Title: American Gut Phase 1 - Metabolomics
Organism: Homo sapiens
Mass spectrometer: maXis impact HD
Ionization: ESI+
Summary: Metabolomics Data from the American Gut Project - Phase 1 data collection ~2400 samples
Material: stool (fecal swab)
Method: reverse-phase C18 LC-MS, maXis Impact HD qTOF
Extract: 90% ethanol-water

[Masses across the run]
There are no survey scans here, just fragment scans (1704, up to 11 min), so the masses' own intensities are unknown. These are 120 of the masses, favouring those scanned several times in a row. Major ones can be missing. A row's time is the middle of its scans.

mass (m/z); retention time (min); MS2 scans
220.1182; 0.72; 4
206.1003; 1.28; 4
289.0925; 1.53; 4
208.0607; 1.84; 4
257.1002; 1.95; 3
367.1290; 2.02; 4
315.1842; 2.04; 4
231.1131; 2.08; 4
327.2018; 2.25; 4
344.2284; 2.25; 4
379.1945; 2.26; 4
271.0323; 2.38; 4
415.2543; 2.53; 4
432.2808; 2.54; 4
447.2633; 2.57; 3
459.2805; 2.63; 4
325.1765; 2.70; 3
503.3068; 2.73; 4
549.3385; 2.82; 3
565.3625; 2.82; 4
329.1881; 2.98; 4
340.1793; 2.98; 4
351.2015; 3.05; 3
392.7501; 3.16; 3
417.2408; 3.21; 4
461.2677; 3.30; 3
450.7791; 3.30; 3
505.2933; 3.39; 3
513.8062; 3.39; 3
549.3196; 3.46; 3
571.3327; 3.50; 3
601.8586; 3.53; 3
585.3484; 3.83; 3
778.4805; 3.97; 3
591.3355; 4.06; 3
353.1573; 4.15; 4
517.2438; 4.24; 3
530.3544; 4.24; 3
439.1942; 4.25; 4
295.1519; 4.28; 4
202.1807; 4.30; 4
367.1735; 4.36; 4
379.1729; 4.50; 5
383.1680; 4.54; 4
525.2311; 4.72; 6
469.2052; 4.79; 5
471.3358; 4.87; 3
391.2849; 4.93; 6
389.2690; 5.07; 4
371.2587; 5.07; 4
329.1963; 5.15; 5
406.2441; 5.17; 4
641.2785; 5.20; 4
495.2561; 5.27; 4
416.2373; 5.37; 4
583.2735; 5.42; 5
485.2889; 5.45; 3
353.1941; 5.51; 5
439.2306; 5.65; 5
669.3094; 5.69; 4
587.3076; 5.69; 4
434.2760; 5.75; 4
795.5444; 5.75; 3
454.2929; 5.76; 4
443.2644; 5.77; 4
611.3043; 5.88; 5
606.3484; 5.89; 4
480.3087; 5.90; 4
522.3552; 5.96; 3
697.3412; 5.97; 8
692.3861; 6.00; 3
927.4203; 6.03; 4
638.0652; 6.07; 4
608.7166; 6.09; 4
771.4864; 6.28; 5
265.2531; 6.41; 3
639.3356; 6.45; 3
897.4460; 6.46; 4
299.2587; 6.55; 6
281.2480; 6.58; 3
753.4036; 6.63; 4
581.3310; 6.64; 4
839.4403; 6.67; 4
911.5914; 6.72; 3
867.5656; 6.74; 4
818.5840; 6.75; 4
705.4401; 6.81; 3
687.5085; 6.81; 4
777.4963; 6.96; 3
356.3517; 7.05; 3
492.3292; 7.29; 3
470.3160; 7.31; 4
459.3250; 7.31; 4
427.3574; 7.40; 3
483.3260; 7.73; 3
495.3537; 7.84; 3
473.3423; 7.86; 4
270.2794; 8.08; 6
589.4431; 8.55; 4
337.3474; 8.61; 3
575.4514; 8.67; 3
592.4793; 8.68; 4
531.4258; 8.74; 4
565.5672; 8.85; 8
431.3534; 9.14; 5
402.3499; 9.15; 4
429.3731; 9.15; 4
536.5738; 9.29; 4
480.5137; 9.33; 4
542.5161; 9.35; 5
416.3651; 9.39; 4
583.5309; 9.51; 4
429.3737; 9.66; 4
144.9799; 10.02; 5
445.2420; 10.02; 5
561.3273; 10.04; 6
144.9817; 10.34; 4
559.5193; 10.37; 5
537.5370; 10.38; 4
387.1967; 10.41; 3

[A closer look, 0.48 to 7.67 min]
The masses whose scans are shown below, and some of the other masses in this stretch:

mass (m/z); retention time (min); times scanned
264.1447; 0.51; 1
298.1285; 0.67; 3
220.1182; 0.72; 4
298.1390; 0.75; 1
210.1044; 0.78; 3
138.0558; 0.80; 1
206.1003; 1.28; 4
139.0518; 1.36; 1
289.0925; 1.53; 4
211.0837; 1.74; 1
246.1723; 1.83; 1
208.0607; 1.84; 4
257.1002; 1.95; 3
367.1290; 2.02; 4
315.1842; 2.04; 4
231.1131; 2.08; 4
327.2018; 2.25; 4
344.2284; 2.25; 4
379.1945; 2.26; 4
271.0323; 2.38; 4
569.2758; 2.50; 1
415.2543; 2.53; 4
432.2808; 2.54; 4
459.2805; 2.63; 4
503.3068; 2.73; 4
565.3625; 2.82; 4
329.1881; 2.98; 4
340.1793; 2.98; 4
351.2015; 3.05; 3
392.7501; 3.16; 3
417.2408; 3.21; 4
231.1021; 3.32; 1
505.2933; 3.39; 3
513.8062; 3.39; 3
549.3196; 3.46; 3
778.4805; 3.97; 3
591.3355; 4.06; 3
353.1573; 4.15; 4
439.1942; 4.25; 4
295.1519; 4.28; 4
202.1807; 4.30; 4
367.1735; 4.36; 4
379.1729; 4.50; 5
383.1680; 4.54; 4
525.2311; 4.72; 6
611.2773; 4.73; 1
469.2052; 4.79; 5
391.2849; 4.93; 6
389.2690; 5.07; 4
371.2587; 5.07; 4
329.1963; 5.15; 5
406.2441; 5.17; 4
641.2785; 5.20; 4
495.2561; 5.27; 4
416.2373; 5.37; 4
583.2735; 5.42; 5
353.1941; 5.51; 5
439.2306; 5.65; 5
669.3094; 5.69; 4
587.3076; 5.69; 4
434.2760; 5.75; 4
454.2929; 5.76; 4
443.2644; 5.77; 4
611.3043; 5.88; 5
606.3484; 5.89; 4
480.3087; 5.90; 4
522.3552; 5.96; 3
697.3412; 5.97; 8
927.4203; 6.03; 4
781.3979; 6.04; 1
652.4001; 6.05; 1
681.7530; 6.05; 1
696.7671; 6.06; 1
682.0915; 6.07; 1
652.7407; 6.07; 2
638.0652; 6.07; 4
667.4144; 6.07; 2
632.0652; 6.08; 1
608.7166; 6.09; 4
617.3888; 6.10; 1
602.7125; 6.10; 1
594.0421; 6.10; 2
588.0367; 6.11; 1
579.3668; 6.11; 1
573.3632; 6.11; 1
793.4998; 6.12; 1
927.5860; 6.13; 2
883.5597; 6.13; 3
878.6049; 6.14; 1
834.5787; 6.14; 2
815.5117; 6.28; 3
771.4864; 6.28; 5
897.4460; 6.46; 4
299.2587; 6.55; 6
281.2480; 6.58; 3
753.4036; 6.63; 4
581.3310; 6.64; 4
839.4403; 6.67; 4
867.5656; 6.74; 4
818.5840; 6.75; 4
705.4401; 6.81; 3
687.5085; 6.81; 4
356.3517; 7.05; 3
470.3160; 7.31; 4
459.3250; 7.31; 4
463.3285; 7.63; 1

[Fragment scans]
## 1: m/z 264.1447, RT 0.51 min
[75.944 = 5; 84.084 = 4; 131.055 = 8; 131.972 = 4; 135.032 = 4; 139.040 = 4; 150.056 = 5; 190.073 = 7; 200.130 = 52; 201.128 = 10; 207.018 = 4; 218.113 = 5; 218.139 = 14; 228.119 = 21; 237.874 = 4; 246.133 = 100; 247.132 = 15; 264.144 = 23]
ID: Likely formula C11H21NO6 ([M+H]+, ion C11H22NO6+). Estimated probability 0.92. Class: Carboxylic acids and derivatives. This scan alone may not settle the call.
Structure candidates for C11H21NO6 [M+H]+, most likely first:
CC(C)CC(NCC(=O)C(O)C(O)CO)C(=O)O: 17%
CC(C)CC(NCC1(O)OCC(O)C1O)C(=O)O (in silico): 5%
other: 78%
Peaks:
150.056 C8H8NO2+
218.139 C10H20NO4+ loss of CH2O2
246.133 C11H20NO5+ loss of H2O
264.144 C11H22NO6+ (precursor)

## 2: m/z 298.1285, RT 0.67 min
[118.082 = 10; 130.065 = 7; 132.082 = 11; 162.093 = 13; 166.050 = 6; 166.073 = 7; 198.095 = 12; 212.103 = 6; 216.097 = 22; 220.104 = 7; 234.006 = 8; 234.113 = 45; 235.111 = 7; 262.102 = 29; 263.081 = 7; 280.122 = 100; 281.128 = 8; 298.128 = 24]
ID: Tentative composition C14H20NO6+.

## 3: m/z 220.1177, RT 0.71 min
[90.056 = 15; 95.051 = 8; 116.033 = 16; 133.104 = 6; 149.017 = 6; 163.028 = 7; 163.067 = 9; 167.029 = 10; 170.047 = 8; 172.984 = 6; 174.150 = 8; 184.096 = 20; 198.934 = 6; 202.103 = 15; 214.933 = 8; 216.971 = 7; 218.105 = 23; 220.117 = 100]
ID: Likely formula C9H17NO5 ([M+H]+, ion C9H18NO5+).

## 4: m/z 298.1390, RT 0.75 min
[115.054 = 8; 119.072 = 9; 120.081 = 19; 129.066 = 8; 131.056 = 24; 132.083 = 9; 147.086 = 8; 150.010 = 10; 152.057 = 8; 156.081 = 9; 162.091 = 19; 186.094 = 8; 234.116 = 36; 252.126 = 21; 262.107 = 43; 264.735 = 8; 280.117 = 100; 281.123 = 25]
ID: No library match. No confident formula. By mass alone: 156.081 C11H10N+, 120.081 C8H10N+, 115.054 C9H7+. Commonly read as 120.081 (phenylalanine immonium), though other structures fit.

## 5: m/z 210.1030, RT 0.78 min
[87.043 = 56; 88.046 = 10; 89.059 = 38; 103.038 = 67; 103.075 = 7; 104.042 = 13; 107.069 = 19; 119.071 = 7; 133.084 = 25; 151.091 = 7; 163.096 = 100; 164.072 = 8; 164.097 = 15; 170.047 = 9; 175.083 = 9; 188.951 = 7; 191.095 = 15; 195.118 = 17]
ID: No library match. No confident formula.

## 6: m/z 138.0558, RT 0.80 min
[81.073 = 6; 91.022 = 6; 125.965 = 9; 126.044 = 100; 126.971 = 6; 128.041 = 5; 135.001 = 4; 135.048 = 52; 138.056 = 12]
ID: Composition C7H8NO2+; not identified further. Much of the strong signal is not assigned to this ion.

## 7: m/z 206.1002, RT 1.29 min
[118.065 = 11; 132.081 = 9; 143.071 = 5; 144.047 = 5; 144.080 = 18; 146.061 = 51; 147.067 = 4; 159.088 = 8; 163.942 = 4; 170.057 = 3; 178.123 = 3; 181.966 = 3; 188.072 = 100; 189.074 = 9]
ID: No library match. No confident formula. By mass alone: 144.080 C10H10N+, 132.081 C9H10N+, 118.065 C8H8N+.

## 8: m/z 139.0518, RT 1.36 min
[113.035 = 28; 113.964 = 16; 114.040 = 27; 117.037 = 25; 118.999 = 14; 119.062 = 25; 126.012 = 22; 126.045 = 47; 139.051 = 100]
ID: Composition C4H12O3P+; not identified further. This scan alone may not settle the call.

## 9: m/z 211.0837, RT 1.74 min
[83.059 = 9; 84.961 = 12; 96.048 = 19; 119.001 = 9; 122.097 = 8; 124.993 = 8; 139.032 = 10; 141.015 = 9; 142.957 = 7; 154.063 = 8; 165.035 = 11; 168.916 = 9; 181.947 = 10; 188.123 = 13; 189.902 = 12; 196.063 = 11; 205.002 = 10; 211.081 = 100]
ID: Composition C8H11N4O3+; not identified further. This scan alone may not settle the call.

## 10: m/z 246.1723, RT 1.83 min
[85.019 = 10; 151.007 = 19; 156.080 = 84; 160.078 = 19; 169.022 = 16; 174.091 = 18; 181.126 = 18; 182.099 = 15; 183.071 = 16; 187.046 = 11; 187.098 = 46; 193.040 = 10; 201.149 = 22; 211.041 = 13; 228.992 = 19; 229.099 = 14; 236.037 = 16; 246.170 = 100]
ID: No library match. No confident formula. Mass differences fit C3H9N to 187.098.

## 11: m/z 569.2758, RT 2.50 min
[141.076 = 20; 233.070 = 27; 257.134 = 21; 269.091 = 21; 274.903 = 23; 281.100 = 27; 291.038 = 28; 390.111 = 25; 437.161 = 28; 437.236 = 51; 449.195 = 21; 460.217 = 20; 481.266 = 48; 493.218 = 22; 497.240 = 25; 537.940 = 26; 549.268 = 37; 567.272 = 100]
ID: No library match. No confident formula. Mass differences fit HF to 549.268, C5H8O4 to 437.236.

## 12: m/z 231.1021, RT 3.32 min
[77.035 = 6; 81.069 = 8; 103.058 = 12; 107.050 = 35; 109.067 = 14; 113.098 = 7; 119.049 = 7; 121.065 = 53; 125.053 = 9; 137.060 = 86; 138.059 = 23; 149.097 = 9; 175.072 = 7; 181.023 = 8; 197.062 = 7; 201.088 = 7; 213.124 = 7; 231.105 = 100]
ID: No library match. No confident formula. By mass alone: 121.065 C8H9O+, 81.069 C6H9+.

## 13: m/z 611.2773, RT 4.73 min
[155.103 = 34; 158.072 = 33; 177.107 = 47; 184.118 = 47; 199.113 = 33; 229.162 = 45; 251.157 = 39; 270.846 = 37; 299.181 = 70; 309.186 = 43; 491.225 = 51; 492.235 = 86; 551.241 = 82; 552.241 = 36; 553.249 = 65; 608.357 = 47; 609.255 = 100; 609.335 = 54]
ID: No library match. No confident formula.

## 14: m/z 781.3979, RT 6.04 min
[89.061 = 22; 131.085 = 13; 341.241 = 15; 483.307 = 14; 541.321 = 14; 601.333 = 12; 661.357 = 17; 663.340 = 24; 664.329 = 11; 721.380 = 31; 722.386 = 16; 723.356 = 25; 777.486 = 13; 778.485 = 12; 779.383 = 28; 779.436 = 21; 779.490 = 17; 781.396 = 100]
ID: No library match. No confident formula. Mass differences fit C2H4O2 to 721.380, C6H12O6 to 601.333. By mass alone: 131.085 C10H11+.

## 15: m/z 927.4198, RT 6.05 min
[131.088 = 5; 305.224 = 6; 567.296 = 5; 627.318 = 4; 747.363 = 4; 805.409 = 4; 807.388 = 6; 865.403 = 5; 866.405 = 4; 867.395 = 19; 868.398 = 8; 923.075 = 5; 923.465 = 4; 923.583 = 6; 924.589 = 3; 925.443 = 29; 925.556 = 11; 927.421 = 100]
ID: Tentative composition C43H68NaO20+. This scan alone may not settle the call.

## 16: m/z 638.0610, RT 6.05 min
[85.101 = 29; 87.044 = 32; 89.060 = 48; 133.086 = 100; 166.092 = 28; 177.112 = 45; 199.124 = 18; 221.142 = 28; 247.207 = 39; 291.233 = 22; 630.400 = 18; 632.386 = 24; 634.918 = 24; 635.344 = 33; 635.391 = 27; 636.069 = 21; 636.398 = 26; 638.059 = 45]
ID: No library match. No confident formula. By mass alone: 89.060 C4H9O2+, 87.044 C4H7O2+, 85.101 C6H13+. Commonly read as 89.060 (polyethylene glycol unit), though other structures fit.

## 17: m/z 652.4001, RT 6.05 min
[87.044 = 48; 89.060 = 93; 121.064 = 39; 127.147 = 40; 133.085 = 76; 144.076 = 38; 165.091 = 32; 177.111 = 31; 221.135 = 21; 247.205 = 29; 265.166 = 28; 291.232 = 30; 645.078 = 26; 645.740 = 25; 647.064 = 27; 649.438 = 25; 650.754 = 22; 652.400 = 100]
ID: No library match. No confident formula. By mass alone: 89.060 C4H9O2+, 87.044 C4H7O2+. Commonly read as 89.060 (polyethylene glycol unit), though other structures fit.

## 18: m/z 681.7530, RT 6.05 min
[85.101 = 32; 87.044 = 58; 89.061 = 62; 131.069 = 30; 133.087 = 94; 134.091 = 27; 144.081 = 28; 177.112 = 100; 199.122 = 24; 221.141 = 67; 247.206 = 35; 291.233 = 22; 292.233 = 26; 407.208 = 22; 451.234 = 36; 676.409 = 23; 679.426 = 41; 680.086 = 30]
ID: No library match. No confident formula. By mass alone: 144.081 C10H10N+, 87.044 C4H7O2+, 85.101 C6H13+.

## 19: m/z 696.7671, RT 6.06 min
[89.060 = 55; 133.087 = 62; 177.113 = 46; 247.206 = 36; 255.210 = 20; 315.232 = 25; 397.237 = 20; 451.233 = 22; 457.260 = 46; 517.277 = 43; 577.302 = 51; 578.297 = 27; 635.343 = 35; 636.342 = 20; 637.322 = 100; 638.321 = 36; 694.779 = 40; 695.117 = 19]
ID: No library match. No confident formula. By mass alone: 89.060 C4H9O2+. Commonly read as 89.060 (polyethylene glycol unit), though other structures fit.

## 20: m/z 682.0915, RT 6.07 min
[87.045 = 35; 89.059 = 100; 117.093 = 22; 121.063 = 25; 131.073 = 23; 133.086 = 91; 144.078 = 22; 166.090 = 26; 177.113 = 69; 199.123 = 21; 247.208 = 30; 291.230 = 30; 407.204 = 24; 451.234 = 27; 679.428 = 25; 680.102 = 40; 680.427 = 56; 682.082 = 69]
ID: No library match. No confident formula. By mass alone: 89.059 C4H9O2+, 87.045 C4H7O2+. Commonly read as 89.059 (polyethylene glycol unit), though other structures fit.

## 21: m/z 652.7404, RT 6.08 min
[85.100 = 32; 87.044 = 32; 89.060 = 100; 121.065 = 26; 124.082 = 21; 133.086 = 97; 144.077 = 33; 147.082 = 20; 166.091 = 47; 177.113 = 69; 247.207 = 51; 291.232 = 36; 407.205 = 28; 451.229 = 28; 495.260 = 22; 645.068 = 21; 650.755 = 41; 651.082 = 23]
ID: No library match. No confident formula. By mass alone: 89.060 C4H9O2+, 87.044 C4H7O2+, 85.100 C6H13+. Commonly read as 89.060 (polyethylene glycol unit), though other structures fit.

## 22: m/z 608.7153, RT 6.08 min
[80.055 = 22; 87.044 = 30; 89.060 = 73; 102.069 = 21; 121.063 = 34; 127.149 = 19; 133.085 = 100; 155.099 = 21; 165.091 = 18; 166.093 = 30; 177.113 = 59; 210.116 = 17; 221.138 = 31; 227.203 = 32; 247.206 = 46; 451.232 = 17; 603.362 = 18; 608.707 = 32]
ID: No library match. No confident formula. By mass alone: 127.149 C9H19+, 89.060 C4H9O2+, 87.044 C4H7O2+. Commonly read as 89.060 (polyethylene glycol unit), though other structures fit.

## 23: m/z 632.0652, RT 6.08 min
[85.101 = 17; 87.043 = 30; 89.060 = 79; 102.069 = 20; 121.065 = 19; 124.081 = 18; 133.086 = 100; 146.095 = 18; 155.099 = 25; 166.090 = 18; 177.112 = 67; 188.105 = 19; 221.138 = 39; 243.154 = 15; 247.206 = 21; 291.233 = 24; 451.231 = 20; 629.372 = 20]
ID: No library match. No confident formula. By mass alone: 89.060 C4H9O2+, 87.043 C4H7O2+, 85.101 C6H13+. Commonly read as 89.060 (polyethylene glycol unit), though other structures fit.

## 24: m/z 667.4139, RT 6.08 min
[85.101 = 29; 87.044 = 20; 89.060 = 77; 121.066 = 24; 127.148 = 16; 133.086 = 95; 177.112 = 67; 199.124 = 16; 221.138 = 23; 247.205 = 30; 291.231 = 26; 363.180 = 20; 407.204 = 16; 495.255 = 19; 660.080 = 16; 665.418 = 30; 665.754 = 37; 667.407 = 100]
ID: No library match. No confident formula. By mass alone: 127.148 C9H19+, 89.060 C4H9O2+, 87.044 C4H7O2+, 85.101 C6H13+. Commonly read as 89.060 (polyethylene glycol unit), though other structures fit.

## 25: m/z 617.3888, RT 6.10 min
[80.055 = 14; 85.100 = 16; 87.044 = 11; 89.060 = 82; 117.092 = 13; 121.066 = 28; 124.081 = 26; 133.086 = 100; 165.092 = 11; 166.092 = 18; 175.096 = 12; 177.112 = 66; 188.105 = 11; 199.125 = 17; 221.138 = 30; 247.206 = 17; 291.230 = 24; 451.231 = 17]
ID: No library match. No confident formula. By mass alone: 121.066 C8H9O+, 89.060 C4H9O2+, 87.044 C4H7O2+. Commonly read as 89.060 (polyethylene glycol unit), though other structures fit.

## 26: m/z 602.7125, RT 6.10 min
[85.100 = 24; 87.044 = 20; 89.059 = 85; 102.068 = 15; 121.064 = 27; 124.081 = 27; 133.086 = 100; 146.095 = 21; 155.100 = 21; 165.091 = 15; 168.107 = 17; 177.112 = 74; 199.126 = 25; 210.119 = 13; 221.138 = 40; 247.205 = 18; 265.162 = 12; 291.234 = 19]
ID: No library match. No confident formula. By mass alone: 89.059 C4H9O2+, 87.044 C4H7O2+, 85.100 C6H13+. Commonly read as 89.059 (polyethylene glycol unit), though other structures fit.

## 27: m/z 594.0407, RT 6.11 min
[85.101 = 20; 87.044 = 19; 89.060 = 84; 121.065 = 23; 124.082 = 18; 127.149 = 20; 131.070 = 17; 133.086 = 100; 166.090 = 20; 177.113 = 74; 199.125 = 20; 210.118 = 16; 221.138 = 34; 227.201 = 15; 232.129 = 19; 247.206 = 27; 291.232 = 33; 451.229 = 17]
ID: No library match. No confident formula. By mass alone: 127.149 C9H19+, 89.060 C4H9O2+, 87.044 C4H7O2+, 85.101 C6H13+. Commonly read as 89.060 (polyethylene glycol unit), though other structures fit.

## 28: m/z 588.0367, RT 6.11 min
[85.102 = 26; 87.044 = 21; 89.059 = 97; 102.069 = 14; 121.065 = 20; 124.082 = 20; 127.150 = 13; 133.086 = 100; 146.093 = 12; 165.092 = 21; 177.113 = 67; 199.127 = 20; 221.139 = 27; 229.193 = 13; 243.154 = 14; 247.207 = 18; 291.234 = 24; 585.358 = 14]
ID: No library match. No confident formula. By mass alone: 121.065 C8H9O+, 89.059 C4H9O2+, 87.044 C4H7O2+, 85.102 C6H13+. Commonly read as 89.059 (polyethylene glycol unit), though other structures fit.

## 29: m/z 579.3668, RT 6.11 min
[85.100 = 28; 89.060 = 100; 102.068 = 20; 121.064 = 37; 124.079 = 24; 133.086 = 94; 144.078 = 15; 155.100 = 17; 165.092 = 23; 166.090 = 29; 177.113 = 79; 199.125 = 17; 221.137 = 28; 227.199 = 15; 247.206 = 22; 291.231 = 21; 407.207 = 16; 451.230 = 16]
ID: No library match. No confident formula. By mass alone: 165.092 C10H13O2+, 89.060 C4H9O2+, 85.100 C6H13+. Commonly read as 89.060 (polyethylene glycol unit), though other structures fit.

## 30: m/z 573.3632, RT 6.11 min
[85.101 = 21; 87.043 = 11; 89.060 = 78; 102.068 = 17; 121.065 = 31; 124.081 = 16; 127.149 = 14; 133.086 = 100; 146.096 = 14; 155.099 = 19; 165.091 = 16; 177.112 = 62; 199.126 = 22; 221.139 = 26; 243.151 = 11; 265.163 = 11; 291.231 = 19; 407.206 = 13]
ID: Likely formula C30H52O10 ([M+H]+, ion C30H53O10+). Estimated probability 0.85.
Peaks:
85.101 C6H13+
87.043 C4H7O2+
89.060 C4H9O2+
121.065 C8H9O+
127.149 C9H19+
165.091 C10H13O2+
177.112 C8H17O4+
221.139 C10H21O5+
265.163 C12H25O6+
291.231 C19H31O2+

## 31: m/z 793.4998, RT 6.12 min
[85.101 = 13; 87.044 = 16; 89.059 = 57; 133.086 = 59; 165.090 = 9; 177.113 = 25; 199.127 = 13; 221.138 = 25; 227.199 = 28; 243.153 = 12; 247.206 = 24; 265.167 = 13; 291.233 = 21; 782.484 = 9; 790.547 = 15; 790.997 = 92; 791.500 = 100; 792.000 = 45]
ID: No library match. No confident formula. By mass alone: 89.059 C4H9O2+, 87.044 C4H7O2+, 85.101 C6H13+. Commonly read as 89.059 (polyethylene glycol unit), though other structures fit.

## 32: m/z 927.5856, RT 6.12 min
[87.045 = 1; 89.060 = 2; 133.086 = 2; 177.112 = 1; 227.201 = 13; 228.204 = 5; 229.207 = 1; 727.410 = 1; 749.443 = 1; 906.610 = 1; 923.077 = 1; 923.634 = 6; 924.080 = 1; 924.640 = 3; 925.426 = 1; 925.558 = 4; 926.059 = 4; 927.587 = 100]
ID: Tentative composition C44H88NaO18+. This scan alone may not settle the call.

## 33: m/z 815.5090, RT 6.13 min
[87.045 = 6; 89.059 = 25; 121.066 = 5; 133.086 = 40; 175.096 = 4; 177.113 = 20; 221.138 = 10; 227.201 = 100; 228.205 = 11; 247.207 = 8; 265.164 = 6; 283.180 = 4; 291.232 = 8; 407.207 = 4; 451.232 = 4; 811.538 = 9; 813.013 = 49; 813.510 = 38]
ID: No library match. No confident formula. By mass alone: 121.066 C8H9O+, 89.059 C4H9O2+, 87.045 C4H7O2+. Commonly read as 89.059 (polyethylene glycol unit), though other structures fit.

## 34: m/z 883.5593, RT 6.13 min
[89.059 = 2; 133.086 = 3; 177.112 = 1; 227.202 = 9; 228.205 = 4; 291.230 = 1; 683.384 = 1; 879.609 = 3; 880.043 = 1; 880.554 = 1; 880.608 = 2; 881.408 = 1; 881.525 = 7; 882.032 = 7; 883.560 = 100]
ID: [M+Na]+ of C42H84O17; a weak lead is CCCCCCCCCCCC(=O)OCCOCCOCCOCCOCCOCCOCCOCCOCCOCCOCCOCCOCCOCCOCCO or something close to it.

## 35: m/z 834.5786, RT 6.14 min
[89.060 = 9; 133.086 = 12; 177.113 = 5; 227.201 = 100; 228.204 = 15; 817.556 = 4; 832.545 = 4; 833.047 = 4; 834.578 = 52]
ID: [M+NH4]+ of C40H80O16; probably CCCCCCCCCCCC(=O)OCCOCCOCCOCCOCCOCCOCCOCCOCCOCCOCCOCCOCCOCCO or a near isomer. Estimated probability 0.76. Class: Fatty Acyls.
Peaks:
89.060 C4H9O2+
177.113 C8H17O4+
227.201 C14H27O2+
817.556 C40H81O16+ loss of NH3
834.578 C40H84NO16+ (precursor)

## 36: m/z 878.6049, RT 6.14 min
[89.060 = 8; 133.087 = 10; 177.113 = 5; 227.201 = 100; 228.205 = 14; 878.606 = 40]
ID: Comes out with scan 34, and together they fit one molecule, C42H84O17, as [M+Na]+ there and [M+NH4]+ here. [M+NH4]+ of C42H84O17; probably CCCCCCCCCCCC(=O)OCCOCCOCCOCCOCCOCCOCCOCCOCCOCCOCCOCCOCCOCCOCCO or a near isomer. Estimated probability 0.76. Class: Fatty Acyls.
Peaks:
89.060 C4H9O2+
177.113 C8H17O4+
227.201 C14H27O2+
878.606 C42H88NO17+ (precursor)

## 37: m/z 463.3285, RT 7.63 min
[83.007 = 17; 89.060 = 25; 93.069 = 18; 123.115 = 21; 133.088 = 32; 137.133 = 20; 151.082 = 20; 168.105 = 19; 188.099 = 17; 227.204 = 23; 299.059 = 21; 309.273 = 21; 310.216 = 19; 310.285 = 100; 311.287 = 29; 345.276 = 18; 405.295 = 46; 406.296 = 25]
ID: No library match. No confident formula. By mass alone: 137.133 C10H17+, 93.069 C7H9+, 89.060 C4H9O2+. Commonly read as 89.060 (polyethylene glycol unit), though other structures fit.

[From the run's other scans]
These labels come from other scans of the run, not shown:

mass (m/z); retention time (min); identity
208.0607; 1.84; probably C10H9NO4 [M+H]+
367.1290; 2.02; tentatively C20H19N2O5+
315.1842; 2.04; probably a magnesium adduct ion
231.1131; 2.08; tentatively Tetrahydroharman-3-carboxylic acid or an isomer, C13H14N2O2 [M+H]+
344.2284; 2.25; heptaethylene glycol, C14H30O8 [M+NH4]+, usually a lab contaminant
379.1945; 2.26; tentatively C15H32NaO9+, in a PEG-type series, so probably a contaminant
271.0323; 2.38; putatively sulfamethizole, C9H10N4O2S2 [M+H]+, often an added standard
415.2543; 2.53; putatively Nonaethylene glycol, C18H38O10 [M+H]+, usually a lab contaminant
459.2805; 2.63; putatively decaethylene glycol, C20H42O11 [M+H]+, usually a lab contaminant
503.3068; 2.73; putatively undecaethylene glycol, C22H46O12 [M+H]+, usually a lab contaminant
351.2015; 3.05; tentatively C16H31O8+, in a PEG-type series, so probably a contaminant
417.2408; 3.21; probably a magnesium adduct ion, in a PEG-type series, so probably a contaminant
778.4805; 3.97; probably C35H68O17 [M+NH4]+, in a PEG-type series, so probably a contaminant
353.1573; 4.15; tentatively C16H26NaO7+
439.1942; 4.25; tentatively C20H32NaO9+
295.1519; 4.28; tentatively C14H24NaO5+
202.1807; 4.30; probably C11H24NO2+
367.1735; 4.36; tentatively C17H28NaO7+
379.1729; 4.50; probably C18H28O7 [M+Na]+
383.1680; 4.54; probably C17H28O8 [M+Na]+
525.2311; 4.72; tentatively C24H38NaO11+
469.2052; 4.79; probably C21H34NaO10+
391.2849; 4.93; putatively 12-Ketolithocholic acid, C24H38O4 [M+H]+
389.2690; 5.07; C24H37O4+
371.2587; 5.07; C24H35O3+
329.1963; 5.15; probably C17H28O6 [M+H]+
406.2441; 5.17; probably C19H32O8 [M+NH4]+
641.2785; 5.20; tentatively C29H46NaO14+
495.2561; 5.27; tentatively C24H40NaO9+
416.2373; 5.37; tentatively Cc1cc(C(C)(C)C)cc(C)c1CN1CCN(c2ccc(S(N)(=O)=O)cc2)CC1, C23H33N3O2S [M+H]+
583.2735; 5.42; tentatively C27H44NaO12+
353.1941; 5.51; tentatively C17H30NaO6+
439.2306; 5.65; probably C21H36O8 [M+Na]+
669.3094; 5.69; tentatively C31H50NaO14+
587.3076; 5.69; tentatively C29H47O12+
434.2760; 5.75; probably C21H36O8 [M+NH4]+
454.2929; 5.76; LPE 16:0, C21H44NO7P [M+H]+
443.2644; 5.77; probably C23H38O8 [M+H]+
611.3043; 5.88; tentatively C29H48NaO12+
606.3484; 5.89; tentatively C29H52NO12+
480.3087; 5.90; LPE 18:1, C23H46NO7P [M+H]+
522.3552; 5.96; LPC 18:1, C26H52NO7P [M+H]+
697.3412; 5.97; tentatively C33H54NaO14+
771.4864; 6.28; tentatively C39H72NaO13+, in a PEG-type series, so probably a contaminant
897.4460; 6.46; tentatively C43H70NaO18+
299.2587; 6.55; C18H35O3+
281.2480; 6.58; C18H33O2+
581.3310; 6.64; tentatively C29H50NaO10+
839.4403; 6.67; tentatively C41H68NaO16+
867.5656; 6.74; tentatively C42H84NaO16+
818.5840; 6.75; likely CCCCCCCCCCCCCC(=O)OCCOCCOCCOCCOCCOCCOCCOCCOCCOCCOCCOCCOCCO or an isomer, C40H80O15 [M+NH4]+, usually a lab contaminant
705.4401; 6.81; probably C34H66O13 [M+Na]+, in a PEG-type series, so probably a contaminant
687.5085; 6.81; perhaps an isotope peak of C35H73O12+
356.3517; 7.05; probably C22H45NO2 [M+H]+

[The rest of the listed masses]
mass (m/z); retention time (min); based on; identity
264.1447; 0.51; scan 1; probably C11H21NO6 [M+H]+
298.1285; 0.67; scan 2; tentatively C14H20NO6+
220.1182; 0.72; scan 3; probably C9H17NO5 [M+H]+
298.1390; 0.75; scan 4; unassigned
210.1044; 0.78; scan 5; unassigned
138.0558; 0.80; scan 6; probably C7H8NO2+ (the spectrum may be mixed)
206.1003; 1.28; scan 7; unassigned
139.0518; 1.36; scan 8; probably C4H12O3P+
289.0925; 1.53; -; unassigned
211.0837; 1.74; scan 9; probably C8H11N4O3+
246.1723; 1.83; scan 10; unassigned
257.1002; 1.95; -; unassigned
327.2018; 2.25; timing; probably [M+H]+ of the molecule that gives 344.2284 (heptaethylene glycol), usually a lab contaminant
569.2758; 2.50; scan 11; unassigned
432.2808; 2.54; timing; probably [M+NH4]+ of the molecule that gives 415.2543 (putatively Nonaethylene glycol), usually a lab contaminant
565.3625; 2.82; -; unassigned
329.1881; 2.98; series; likely an ethoxylated polymer, in a series 44.026 Da apart in neutral mass
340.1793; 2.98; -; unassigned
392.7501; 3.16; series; likely an ethoxylated polymer, in a series 44.026 Da apart in neutral mass
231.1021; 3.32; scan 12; unassigned
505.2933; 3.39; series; likely an ethoxylated polymer, in a series 44.026 Da apart in neutral mass
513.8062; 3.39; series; likely an ethoxylated polymer, in a series 44.026 Da apart in neutral mass
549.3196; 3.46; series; likely an ethoxylated polymer, in a series 44.026 Da apart in neutral mass
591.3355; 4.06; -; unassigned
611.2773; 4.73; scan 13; unassigned
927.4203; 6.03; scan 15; tentatively C43H68NaO20+
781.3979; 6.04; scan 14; unassigned
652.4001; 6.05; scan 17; unassigned
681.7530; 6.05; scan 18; unassigned
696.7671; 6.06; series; likely an ethoxylated polymer, in a series 44.026 Da apart in neutral mass
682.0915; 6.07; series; likely an ethoxylated polymer, in a series 44.026 Da apart in neutral mass
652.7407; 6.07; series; likely an ethoxylated polymer, in a series 44.026 Da apart in neutral mass
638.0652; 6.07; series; likely an ethoxylated polymer, in a series 44.026 Da apart in neutral mass
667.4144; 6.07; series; likely an ethoxylated polymer, in a series 44.026 Da apart in neutral mass
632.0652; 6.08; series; likely an ethoxylated polymer, in a series 44.026 Da apart in neutral mass
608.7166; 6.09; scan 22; unassigned
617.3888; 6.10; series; likely an ethoxylated polymer, in a series 44.026 Da apart in neutral mass
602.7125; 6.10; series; likely an ethoxylated polymer, in a series 44.026 Da apart in neutral mass
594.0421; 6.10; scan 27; unassigned
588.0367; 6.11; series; likely an ethoxylated polymer, in a series 44.026 Da apart in neutral mass
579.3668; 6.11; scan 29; unassigned
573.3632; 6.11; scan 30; probably C30H52O10 [M+H]+, in a PEG-type series, so probably a contaminant
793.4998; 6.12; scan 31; unassigned
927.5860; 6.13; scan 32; tentatively C44H88NaO18+
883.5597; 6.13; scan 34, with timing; probably [M+Na]+ of the molecule that gives 878.6049 (C42H84O17), usually a lab contaminant
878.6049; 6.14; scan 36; likely CCCCCCCCCCCC(=O)OCCOCCOCCOCCOCCOCCOCCOCCOCCOCCOCCOCCOCCOCCOCCO or an isomer, C42H84O17 [M+NH4]+, usually a lab contaminant
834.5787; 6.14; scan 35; likely CCCCCCCCCCCC(=O)OCCOCCOCCOCCOCCOCCOCCOCCOCCOCCOCCOCCOCCOCCO or an isomer, C40H80O16 [M+NH4]+, usually a lab contaminant
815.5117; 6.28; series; likely an ethoxylated polymer, in a series 44.026 Da apart in neutral mass
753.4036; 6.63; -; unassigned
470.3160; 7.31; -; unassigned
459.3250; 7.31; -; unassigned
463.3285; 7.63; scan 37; unassigned

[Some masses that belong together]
- At 2.25 min, 2 masses probably come from one molecule, heptaethylene glycol (C14H30O8), usually a lab contaminant: 344.2284 [M+NH4]+ and 327.2018 [M+H]+.
- At 2.53 min, 2 masses probably come from one molecule, putatively Nonaethylene glycol (C18H38O10), usually a lab contaminant: 415.2543 [M+H]+ and 432.2808 [M+NH4]+.
- At 6.14 min, 2 masses probably come from one molecule, likely CCCCCCCCCCCC(=O)OCCOCCOCCOCCOCCOCCOCCOCCOCCOCCOCCOCCOCCOCCOCCO or an isomer (C42H84O17), usually a lab contaminant: 878.6049 [M+NH4]+ and 883.5597 [M+Na]+.